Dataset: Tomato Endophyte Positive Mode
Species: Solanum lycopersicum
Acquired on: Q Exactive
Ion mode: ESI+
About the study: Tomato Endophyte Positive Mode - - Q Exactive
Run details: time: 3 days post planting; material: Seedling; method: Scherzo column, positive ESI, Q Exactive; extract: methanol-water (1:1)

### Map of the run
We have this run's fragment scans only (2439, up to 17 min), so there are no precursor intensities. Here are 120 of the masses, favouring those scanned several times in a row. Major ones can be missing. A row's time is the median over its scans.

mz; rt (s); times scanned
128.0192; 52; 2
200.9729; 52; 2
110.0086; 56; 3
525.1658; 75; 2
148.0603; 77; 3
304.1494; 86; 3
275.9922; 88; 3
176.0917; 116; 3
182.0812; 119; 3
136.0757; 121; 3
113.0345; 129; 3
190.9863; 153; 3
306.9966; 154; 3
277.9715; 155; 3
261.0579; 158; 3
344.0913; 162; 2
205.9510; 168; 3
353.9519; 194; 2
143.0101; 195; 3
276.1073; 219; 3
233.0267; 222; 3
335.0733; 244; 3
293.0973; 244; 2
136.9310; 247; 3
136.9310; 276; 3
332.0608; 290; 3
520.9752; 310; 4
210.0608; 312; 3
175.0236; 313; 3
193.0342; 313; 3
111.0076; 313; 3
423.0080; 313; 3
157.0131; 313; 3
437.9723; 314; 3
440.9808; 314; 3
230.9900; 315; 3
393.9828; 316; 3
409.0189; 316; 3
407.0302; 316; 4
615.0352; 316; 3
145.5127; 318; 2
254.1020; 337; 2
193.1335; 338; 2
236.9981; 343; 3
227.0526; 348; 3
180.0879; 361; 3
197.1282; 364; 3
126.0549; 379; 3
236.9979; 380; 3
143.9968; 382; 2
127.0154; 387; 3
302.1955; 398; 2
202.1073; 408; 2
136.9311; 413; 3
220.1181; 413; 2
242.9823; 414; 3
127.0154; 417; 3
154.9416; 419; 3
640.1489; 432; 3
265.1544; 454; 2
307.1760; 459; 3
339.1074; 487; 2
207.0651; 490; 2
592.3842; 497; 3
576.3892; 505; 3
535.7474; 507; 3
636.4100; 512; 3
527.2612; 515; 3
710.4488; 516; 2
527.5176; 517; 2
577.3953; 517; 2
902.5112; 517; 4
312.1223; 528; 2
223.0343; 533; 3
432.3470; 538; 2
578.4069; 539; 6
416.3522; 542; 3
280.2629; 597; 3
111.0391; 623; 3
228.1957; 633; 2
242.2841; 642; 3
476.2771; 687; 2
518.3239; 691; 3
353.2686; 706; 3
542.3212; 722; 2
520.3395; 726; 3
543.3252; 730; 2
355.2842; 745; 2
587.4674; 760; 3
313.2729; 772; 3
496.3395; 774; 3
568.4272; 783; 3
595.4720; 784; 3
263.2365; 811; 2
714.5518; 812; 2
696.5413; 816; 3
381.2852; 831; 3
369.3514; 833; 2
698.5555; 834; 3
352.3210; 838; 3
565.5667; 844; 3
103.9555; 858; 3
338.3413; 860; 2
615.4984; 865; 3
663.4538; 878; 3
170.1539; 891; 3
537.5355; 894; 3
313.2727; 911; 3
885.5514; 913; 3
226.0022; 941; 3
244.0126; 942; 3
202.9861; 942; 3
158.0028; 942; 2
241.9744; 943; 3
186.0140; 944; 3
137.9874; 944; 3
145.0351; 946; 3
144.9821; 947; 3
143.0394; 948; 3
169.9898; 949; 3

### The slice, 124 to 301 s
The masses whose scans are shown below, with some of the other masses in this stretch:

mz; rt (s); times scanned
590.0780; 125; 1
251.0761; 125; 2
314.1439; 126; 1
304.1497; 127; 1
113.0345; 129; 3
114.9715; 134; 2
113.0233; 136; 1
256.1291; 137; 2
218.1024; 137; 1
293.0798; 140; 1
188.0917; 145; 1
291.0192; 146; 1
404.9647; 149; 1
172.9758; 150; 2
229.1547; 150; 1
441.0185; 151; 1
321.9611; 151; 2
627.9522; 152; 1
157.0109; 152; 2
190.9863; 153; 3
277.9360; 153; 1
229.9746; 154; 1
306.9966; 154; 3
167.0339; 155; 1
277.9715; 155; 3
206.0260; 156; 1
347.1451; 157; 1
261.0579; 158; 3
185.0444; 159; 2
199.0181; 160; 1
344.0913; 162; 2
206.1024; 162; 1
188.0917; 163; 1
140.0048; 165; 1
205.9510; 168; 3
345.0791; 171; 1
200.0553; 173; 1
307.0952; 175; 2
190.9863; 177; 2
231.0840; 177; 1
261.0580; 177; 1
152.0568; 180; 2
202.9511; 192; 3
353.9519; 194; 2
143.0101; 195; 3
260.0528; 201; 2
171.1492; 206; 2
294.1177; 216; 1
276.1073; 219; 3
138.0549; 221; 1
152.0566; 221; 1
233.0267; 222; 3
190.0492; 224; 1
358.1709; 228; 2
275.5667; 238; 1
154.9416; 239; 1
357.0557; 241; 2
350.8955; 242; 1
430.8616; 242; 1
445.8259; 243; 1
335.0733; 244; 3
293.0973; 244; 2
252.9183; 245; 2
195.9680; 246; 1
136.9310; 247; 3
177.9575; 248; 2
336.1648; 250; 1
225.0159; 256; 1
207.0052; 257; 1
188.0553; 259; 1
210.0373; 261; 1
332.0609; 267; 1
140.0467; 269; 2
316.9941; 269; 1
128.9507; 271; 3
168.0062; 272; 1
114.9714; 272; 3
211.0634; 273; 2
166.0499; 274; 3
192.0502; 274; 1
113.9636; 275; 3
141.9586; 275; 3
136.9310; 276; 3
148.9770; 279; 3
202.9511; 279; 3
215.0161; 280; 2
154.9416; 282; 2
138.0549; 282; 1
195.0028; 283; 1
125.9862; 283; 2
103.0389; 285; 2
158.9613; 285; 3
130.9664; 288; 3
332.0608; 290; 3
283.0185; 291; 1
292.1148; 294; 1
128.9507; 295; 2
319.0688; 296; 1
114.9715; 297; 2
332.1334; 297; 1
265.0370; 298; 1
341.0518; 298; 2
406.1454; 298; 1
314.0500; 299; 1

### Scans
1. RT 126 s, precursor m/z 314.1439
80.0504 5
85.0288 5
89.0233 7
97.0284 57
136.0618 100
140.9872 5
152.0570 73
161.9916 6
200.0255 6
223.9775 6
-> Tentative composition C11H24NO9+. This ion alone may not settle the call.

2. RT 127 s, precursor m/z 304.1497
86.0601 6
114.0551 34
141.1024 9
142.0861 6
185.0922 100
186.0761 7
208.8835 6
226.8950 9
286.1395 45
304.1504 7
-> [M+H]+ of C12H21N3O6, probably Nicotianamine, NC(CCNC(CCN1CCC1C(=O)O)C(=O)O)C(=O)O. Confidence 0.75. Class: Carboxylic acids and derivatives.
Possible structures for C12H21N3O6 [M+H]+ (probability): Nicotianamine, NC(CCNC(CCN1CCC1C(=O)O)C(=O)O)C(=O)O, p=0.75; none of these, p=0.25
Assigned peaks: 304.1504 precursor; 286.1395 C12H20N3O5+ (H2O lost); 186.0761 C8H12NO4+ (piece *C(CCN1CCC1C(=O)O)C(=O)O); 185.0922 C8H13N2O3+; 142.0861 C7H12NO2+; 141.1024 C7H13N2O+; 114.0551 C5H8NO2+ (piece *CN1CCC1C(=O)O); 86.0601 C4H8NO+

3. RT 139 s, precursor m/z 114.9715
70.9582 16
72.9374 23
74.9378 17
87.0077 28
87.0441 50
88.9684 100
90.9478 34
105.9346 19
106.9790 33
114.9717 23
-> Likely inorganic or metal-containing ion. Confidence 0.80.

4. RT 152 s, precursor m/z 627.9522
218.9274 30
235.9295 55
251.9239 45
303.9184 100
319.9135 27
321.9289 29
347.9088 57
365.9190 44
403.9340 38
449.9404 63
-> Likely inorganic or metal-containing ion. Confidence 0.65.

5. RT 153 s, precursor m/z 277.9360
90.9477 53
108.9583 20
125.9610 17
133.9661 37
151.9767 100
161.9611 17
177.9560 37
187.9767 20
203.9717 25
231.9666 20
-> Likely inorganic or metal-containing ion. Confidence 0.80.

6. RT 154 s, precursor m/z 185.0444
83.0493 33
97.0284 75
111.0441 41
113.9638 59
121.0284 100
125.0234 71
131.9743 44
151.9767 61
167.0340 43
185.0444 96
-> Composition C8H9O5+; not identified further. Confidence 0.99.
Assigned peaks: 185.0444 precursor; 167.0340 C8H7O4+ (H2O lost); 125.0234 C6H5O3+ (C2H4O2 lost); 121.0284 C7H5O2+ (CH2O2 + H2O lost); 111.0441 C6H7O2+ (C2H2O3 lost); 97.0284 C5H5O2+ (C3H4O3 lost); 83.0493 C5H7O+

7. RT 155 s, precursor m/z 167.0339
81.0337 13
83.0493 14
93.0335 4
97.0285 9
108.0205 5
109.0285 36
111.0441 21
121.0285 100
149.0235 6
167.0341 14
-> Composition C8H7O4+; not identified further. Confidence 0.99.
Assigned peaks: 167.0341 precursor; 149.0235 C8H5O3+ (H2O lost); 121.0285 C7H5O2+ (CH2O2 lost); 111.0441 C6H7O2+ (C2O2 lost); 109.0285 C6H5O2+ (C2H2O2 lost); 97.0285 C5H5O2+ (C3H2O2 lost); 93.0335 C6H5O+ (C2H2O3 lost); 83.0493 C5H7O+ (C3O3 lost); 81.0337 C5H5O+ (C3H2O3 lost)

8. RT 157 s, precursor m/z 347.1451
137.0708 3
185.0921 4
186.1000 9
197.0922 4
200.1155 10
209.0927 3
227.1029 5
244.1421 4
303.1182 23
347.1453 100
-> Tentative: Porphyra-334 (C14H22N2O8, [M+H]+), COC1=C(NC(C(=O)O)C(C)O)CC(O)(CO)CC1=NCC(=O)O, or a close isomer. (Carboxylic acids and derivatives).
Assigned peaks: 347.1453 precursor; 303.1182 C12H19N2O7+ (C2H4O lost); 227.1029 C10H15N2O4+; 209.0927 C10H13N2O3+; 197.0922 C9H13N2O3+; 185.0921 C8H13N2O3+; 137.0708 C7H9N2O+

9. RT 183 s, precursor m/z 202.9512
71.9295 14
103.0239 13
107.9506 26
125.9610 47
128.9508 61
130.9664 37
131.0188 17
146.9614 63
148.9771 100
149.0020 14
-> Likely inorganic or metal-containing ion. Confidence 0.80.

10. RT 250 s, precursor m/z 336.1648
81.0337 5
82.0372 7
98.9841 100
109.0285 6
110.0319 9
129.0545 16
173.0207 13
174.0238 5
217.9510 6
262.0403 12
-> By mass alone: 129.0545 C6H9O3+, 109.0285 C6H5O2+, 81.0337 C5H5O+.

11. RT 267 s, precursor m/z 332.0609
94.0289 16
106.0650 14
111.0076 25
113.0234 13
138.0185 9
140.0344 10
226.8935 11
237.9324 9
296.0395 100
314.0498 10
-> Composition C12H14NO10+; not identified further. Confidence 0.92.
Assigned peaks: 314.0498 C12H12NO9+ (H2O lost); 296.0395 C12H10NO8+ (2 H2O lost); 140.0344 C6H6NO3+; 138.0185 C6H4NO3+; 113.0234 C5H5O3+; 111.0076 C5H3O3+; 106.0650 C7H8N+; 94.0289 C5H4NO+

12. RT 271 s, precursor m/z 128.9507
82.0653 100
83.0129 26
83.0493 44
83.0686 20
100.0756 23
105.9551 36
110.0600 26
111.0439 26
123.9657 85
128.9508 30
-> No annotation.

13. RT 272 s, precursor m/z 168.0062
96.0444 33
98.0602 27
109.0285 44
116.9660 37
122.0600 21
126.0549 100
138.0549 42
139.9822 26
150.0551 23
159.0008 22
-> Unknown.

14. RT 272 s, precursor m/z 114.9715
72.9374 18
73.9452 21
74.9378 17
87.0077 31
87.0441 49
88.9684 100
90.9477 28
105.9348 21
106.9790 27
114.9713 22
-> Likely inorganic or metal-containing ion. Confidence 0.80.

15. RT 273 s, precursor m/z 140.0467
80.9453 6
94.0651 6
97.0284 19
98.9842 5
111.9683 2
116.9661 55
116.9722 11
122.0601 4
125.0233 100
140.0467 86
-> By mass alone: 125.0233 C6H5O3+, 97.0284 C5H5O2+.

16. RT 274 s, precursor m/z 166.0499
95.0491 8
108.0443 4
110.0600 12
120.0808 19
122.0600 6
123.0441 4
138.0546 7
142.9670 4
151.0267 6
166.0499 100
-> Ion C8H8NO3+, likely [M+H]+ of C8H7NO3; structure open. Confidence 0.88.
Possible structures for C8H7NO3 [M+H]+ (probability): Coixol, COc1ccc2nc(O)oc2c1, p=0.46; 5-methoxy-3H-1,3-benzoxazol-2-one, COc1ccc2oc(=O)[nH]c2c1, p=0.11; none of these, p=0.43
Assigned peaks: 166.0499 precursor; 151.0267 C7H5NO3+•; 138.0546 C7H8NO2+ (CO lost); 123.0441 C7H7O2+ (HNCO lost); 122.0600 C7H8NO+ (CO2 lost); 110.0600 C6H8NO+ (C2O2 lost); 108.0443 C6H6NO+ (C2H2O2 lost); 95.0491 C6H7O+ (C2HNO2 lost)

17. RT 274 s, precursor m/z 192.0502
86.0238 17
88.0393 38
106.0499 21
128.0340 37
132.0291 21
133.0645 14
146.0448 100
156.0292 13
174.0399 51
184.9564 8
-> Composition C6H10NO6+; not identified further. Confidence 1.00. Class: Carboxylic acids and derivatives.
Assigned peaks: 174.0399 C6H8NO5+ (H2O lost); 156.0292 C6H6NO4+ (2 H2O lost); 146.0448 C5H8NO4+ (CH2O2 lost); 132.0291 C4H6NO4+ (C2H4O2 lost); 128.0340 C5H6NO3+ (CH2O2 + H2O lost); 106.0499 C3H8NO3+ (C3H2O3 lost); 88.0393 C3H6NO2+; 86.0238 C3H4NO2+

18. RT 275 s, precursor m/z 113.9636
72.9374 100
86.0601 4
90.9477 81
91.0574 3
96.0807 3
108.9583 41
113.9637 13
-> Likely iron adduct ion: FeC2H4NO+. Confidence 0.97.

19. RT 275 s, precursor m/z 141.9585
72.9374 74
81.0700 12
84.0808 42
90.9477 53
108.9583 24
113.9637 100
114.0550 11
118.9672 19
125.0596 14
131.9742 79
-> Likely inorganic or metal-containing ion. Confidence 0.80.

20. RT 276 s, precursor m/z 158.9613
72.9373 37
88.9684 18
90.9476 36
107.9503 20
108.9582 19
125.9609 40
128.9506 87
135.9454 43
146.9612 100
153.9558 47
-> Likely salt cluster ion. Confidence 0.80.

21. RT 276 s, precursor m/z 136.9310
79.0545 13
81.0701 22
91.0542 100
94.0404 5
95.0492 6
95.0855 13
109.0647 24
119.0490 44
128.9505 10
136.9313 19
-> Unknown.

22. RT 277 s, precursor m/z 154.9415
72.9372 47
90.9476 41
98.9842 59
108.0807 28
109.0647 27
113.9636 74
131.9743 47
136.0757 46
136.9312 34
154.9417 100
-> Mass differences fit H2O to 136.9312.

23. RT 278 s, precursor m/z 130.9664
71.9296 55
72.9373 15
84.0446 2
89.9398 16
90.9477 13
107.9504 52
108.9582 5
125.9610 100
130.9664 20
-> Likely inorganic or metal-containing ion. Confidence 0.80.

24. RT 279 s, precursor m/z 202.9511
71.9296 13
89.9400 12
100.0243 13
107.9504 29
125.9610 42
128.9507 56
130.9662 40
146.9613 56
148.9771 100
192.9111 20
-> Likely inorganic or metal-containing ion. Confidence 0.80.

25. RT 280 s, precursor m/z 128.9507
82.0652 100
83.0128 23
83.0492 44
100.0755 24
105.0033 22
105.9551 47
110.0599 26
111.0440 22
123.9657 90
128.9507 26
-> No annotation.

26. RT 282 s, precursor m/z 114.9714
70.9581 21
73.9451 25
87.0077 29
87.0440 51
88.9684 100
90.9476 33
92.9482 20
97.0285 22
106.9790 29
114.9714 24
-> Likely inorganic or metal-containing ion. Confidence 0.80.

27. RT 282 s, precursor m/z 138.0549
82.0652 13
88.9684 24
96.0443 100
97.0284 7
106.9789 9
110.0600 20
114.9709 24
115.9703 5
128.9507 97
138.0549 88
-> Composition C7H8NO2+; not identified further.

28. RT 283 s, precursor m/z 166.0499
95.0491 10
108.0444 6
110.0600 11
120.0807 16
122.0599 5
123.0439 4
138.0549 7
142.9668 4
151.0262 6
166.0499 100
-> Ion C8H8NO3+, likely [M+H]+ of C8H7NO3; structure open. Confidence 0.88.
Possible structures for C8H7NO3 [M+H]+ (probability): Coixol, COc1ccc2nc(O)oc2c1, p=0.46; 5-methoxy-3H-1,3-benzoxazol-2-one, COc1ccc2oc(=O)[nH]c2c1, p=0.11; none of these, p=0.43
Assigned peaks: 166.0499 precursor; 151.0262 C7H5NO3+•; 138.0549 C7H8NO2+ (CO lost); 123.0439 C7H7O2+ (HNCO lost); 122.0599 C7H8NO+ (CO2 lost); 110.0600 C6H8NO+ (C2O2 lost); 108.0444 C6H6NO+ (C2H2O2 lost); 95.0491 C6H7O+ (C2HNO2 lost)

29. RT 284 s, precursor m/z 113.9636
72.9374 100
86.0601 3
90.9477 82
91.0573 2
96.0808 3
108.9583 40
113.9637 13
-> Likely iron adduct ion: FeC2H4NO+. Confidence 0.97.

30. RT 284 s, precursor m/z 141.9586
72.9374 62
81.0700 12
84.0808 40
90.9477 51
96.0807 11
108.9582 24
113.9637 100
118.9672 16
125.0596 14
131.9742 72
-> Likely inorganic or metal-containing ion. Confidence 0.80.

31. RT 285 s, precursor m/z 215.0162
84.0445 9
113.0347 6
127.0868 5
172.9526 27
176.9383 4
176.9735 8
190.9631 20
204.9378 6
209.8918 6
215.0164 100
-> Likely inorganic or metal-containing ion. This scan alone may not settle the call. Confidence 0.78.

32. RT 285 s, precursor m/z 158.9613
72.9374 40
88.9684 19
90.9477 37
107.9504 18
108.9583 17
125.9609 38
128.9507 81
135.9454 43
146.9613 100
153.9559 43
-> Likely salt cluster ion. Confidence 0.80.

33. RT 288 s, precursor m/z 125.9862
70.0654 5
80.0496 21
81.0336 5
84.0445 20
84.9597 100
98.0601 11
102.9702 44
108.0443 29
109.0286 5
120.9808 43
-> Likely calcium adduct ion: CaC3H4NO2+. Confidence 0.65.

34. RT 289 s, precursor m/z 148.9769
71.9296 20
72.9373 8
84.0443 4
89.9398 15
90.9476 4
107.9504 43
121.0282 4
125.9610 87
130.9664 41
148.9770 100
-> Likely iron adduct ion: FeC2H7NO3+. Confidence 0.97.

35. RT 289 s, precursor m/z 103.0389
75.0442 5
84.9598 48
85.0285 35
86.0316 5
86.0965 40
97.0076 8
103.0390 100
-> Mass differences fit H2O to 85.0285, CO to 75.0442. By mass alone: 85.0285 C4H5O2+, 75.0442 C3H7O2+.

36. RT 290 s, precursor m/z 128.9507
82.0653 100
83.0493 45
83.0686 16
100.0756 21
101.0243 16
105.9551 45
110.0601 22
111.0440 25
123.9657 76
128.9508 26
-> No confident match or formula.

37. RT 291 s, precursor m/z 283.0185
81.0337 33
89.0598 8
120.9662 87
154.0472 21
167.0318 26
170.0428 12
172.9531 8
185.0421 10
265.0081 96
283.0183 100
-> Ion C6H13NaO9P+, likely [M+Na]+ of C6H13O9P; structure open. Confidence 0.81.
Possible structures for C6H13O9P [M+Na]+ (probability): fructose 1-phosphate, O=C(COP(=O)(O)O)C(O)C(O)C(O)CO, p=0.07; Glucose 6-phosphate, O=P(O)(O)OCC1OC(O)C(O)C(O)C1O, p=0.06; none of these, p=0.87
Assigned peaks: 283.0183 precursor; 265.0081 C6H11NaO8P+ (H2O lost); 185.0421 C6H10NaO5+ (H3PO4 lost); 89.0598 C4H9O2+; 81.0337 C5H5O+

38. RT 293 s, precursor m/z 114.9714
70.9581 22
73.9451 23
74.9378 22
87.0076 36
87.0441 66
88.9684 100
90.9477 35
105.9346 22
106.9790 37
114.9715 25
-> Likely inorganic or metal-containing ion. Confidence 0.80.

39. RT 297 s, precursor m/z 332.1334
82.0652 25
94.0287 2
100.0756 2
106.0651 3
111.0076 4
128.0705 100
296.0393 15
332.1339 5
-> Tentative composition C14H22NO8+. Confidence 0.53.
Assigned peaks: 332.1339 precursor; 128.0705 C6H10NO2+; 82.0652 C5H8N+

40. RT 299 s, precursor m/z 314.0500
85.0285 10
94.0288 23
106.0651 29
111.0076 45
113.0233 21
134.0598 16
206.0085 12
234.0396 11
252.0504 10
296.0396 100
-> Tentative composition C12H12NO9+. This ion alone may not settle the call. Confidence 0.71.
Assigned peaks: 296.0396 C12H10NO8+ (H2O lost); 252.0504 C11H10NO6+ (CH2O3 lost); 234.0396 C11H8NO5+ (CH4O4 lost); 134.0598 C8H8NO+; 113.0233 C5H5O3+; 111.0076 C5H3O3+; 106.0651 C7H8N+; 94.0288 C5H4NO+; 85.0285 C4H5O2+

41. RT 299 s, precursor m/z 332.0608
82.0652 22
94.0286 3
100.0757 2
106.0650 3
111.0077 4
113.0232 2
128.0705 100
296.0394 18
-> Tentative composition C12H14NO10+. Confidence 0.56.
Assigned peaks: 296.0394 C12H10NO8+ (2 H2O lost); 128.0705 C6H10NO2+; 111.0077 C5H3O3+; 82.0652 C5H8N+

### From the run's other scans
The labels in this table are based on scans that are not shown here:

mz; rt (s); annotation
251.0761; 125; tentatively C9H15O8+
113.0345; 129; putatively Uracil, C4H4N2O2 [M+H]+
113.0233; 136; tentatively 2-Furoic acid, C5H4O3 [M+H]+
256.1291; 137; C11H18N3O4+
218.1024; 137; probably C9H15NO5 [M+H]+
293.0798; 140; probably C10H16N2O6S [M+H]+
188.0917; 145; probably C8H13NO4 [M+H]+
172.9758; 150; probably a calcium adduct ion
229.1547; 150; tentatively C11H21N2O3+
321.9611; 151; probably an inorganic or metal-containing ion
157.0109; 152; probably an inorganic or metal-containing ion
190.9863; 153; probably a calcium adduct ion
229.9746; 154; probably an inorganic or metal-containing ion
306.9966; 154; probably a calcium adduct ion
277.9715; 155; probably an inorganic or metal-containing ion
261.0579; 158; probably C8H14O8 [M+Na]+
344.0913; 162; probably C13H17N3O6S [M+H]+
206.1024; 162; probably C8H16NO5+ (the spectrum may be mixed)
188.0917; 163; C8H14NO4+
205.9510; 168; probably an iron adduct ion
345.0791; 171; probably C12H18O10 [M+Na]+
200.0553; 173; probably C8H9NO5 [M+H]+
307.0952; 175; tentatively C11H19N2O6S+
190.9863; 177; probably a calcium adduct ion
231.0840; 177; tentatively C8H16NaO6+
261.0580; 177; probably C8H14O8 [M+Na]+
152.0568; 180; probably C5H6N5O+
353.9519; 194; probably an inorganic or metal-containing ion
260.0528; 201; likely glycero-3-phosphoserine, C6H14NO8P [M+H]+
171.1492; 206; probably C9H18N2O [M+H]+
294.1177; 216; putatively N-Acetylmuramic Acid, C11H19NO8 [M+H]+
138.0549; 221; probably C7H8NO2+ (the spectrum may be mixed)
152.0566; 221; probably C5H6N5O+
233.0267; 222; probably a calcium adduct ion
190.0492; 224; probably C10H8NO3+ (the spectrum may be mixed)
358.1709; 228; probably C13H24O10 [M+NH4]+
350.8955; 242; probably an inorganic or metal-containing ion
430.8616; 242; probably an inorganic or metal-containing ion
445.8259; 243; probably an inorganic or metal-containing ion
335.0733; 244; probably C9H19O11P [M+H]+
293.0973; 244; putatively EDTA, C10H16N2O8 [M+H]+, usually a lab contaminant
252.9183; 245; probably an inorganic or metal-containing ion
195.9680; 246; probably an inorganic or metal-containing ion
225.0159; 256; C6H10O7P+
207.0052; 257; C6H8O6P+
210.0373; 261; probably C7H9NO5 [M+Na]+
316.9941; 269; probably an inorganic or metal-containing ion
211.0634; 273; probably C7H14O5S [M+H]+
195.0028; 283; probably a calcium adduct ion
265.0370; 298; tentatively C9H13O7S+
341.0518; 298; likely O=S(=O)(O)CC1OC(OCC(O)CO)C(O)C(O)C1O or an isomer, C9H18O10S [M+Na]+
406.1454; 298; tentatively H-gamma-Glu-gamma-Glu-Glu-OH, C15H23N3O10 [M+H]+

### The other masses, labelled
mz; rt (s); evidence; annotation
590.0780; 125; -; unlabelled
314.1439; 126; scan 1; tentatively C11H24NO9+
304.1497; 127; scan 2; likely Nicotianamine, C12H21N3O6 [M+H]+
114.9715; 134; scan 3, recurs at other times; probably an inorganic or metal-containing ion (perhaps background, or a peak's tail)
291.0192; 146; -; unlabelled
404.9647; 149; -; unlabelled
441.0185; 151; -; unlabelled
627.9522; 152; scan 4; probably an inorganic or metal-containing ion
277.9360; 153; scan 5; probably an inorganic or metal-containing ion
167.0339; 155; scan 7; C8H7O4+
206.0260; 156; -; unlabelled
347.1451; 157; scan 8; tentatively Porphyra-334 or an isomer, C14H22N2O8 [M+H]+
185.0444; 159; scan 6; C8H9O5+
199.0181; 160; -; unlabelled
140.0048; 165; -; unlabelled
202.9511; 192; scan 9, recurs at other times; probably an inorganic or metal-containing ion (perhaps background, or a peak's tail)
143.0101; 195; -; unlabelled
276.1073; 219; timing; probably [M+H-H2O]+ of the molecule that gives 294.1177 (putatively N-Acetylmuramic Acid)
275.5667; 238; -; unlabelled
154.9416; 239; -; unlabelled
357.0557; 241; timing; probably [M+Na]+ of the molecule that gives 335.0733 (C9H19O11P)
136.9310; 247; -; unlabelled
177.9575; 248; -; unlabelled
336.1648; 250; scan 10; unlabelled
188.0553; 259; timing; probably [M+H]+ of the molecule that gives 210.0373 (C7H9NO5)
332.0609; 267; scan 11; C12H14NO10+
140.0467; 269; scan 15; unlabelled
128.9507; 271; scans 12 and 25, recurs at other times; unlabelled (perhaps background, or a peak's tail)
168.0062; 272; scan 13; unlabelled
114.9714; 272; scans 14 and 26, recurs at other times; probably an inorganic or metal-containing ion (perhaps background, or a peak's tail)
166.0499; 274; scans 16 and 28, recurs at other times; probably C8H7NO3 [M+H]+ (perhaps background, or a peak's tail)
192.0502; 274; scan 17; C6H10NO6+
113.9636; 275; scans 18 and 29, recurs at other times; probably an iron adduct ion (perhaps background, or a peak's tail)
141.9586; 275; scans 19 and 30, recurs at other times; probably an inorganic or metal-containing ion (perhaps background, or a peak's tail)
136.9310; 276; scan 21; unlabelled
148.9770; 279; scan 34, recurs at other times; probably an iron adduct ion (perhaps background, or a peak's tail)
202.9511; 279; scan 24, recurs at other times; probably an inorganic or metal-containing ion (perhaps background, or a peak's tail)
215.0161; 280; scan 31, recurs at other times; probably an inorganic or metal-containing ion (perhaps background, or a peak's tail)
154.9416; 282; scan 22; unlabelled
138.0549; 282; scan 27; probably C7H8NO2+
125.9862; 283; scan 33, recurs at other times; probably a calcium adduct ion (perhaps background, or a peak's tail)
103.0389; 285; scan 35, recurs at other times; unlabelled (perhaps background, or a peak's tail)
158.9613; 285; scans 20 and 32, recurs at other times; probably a salt cluster ion (perhaps background, or a peak's tail)
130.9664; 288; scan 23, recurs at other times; probably an inorganic or metal-containing ion (perhaps background, or a peak's tail)
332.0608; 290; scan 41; tentatively C12H14NO10+
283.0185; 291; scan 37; probably C6H13O9P [M+Na]+
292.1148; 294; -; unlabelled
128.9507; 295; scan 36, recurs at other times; unlabelled (perhaps background, or a peak's tail)
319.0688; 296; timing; probably [M+H]+ of the molecule that gives 341.0518 (likely O=S(=O)(O)CC1OC(OCC(O)CO)C(O)C(O)C1O or an isomer)
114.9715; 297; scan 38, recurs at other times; probably an inorganic or metal-containing ion (perhaps background, or a peak's tail)
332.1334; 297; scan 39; tentatively C14H22NO8+
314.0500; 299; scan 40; tentatively C12H12NO9+

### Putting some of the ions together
- At 216 s, 2 masses probably come from one molecule, putatively N-Acetylmuramic Acid (C11H19NO8): 294.1177 [M+H]+ and 276.1073 [M+H-H2O]+.
- At 244 s, 2 masses probably come from one molecule, C9H19O11P: 335.0733 [M+H]+ and 357.0557 [M+Na]+.
- At 261 s, 2 masses probably come from one molecule, C7H9NO5: 210.0373 [M+Na]+ and 188.0553 [M+H]+.
- At 298 s, 2 masses probably come from one molecule, likely O=S(=O)(O)CC1OC(OCC(O)CO)C(O)C(O)C1O or an isomer (C9H18O10S): 341.0518 [M+Na]+ and 319.0688 [M+H]+.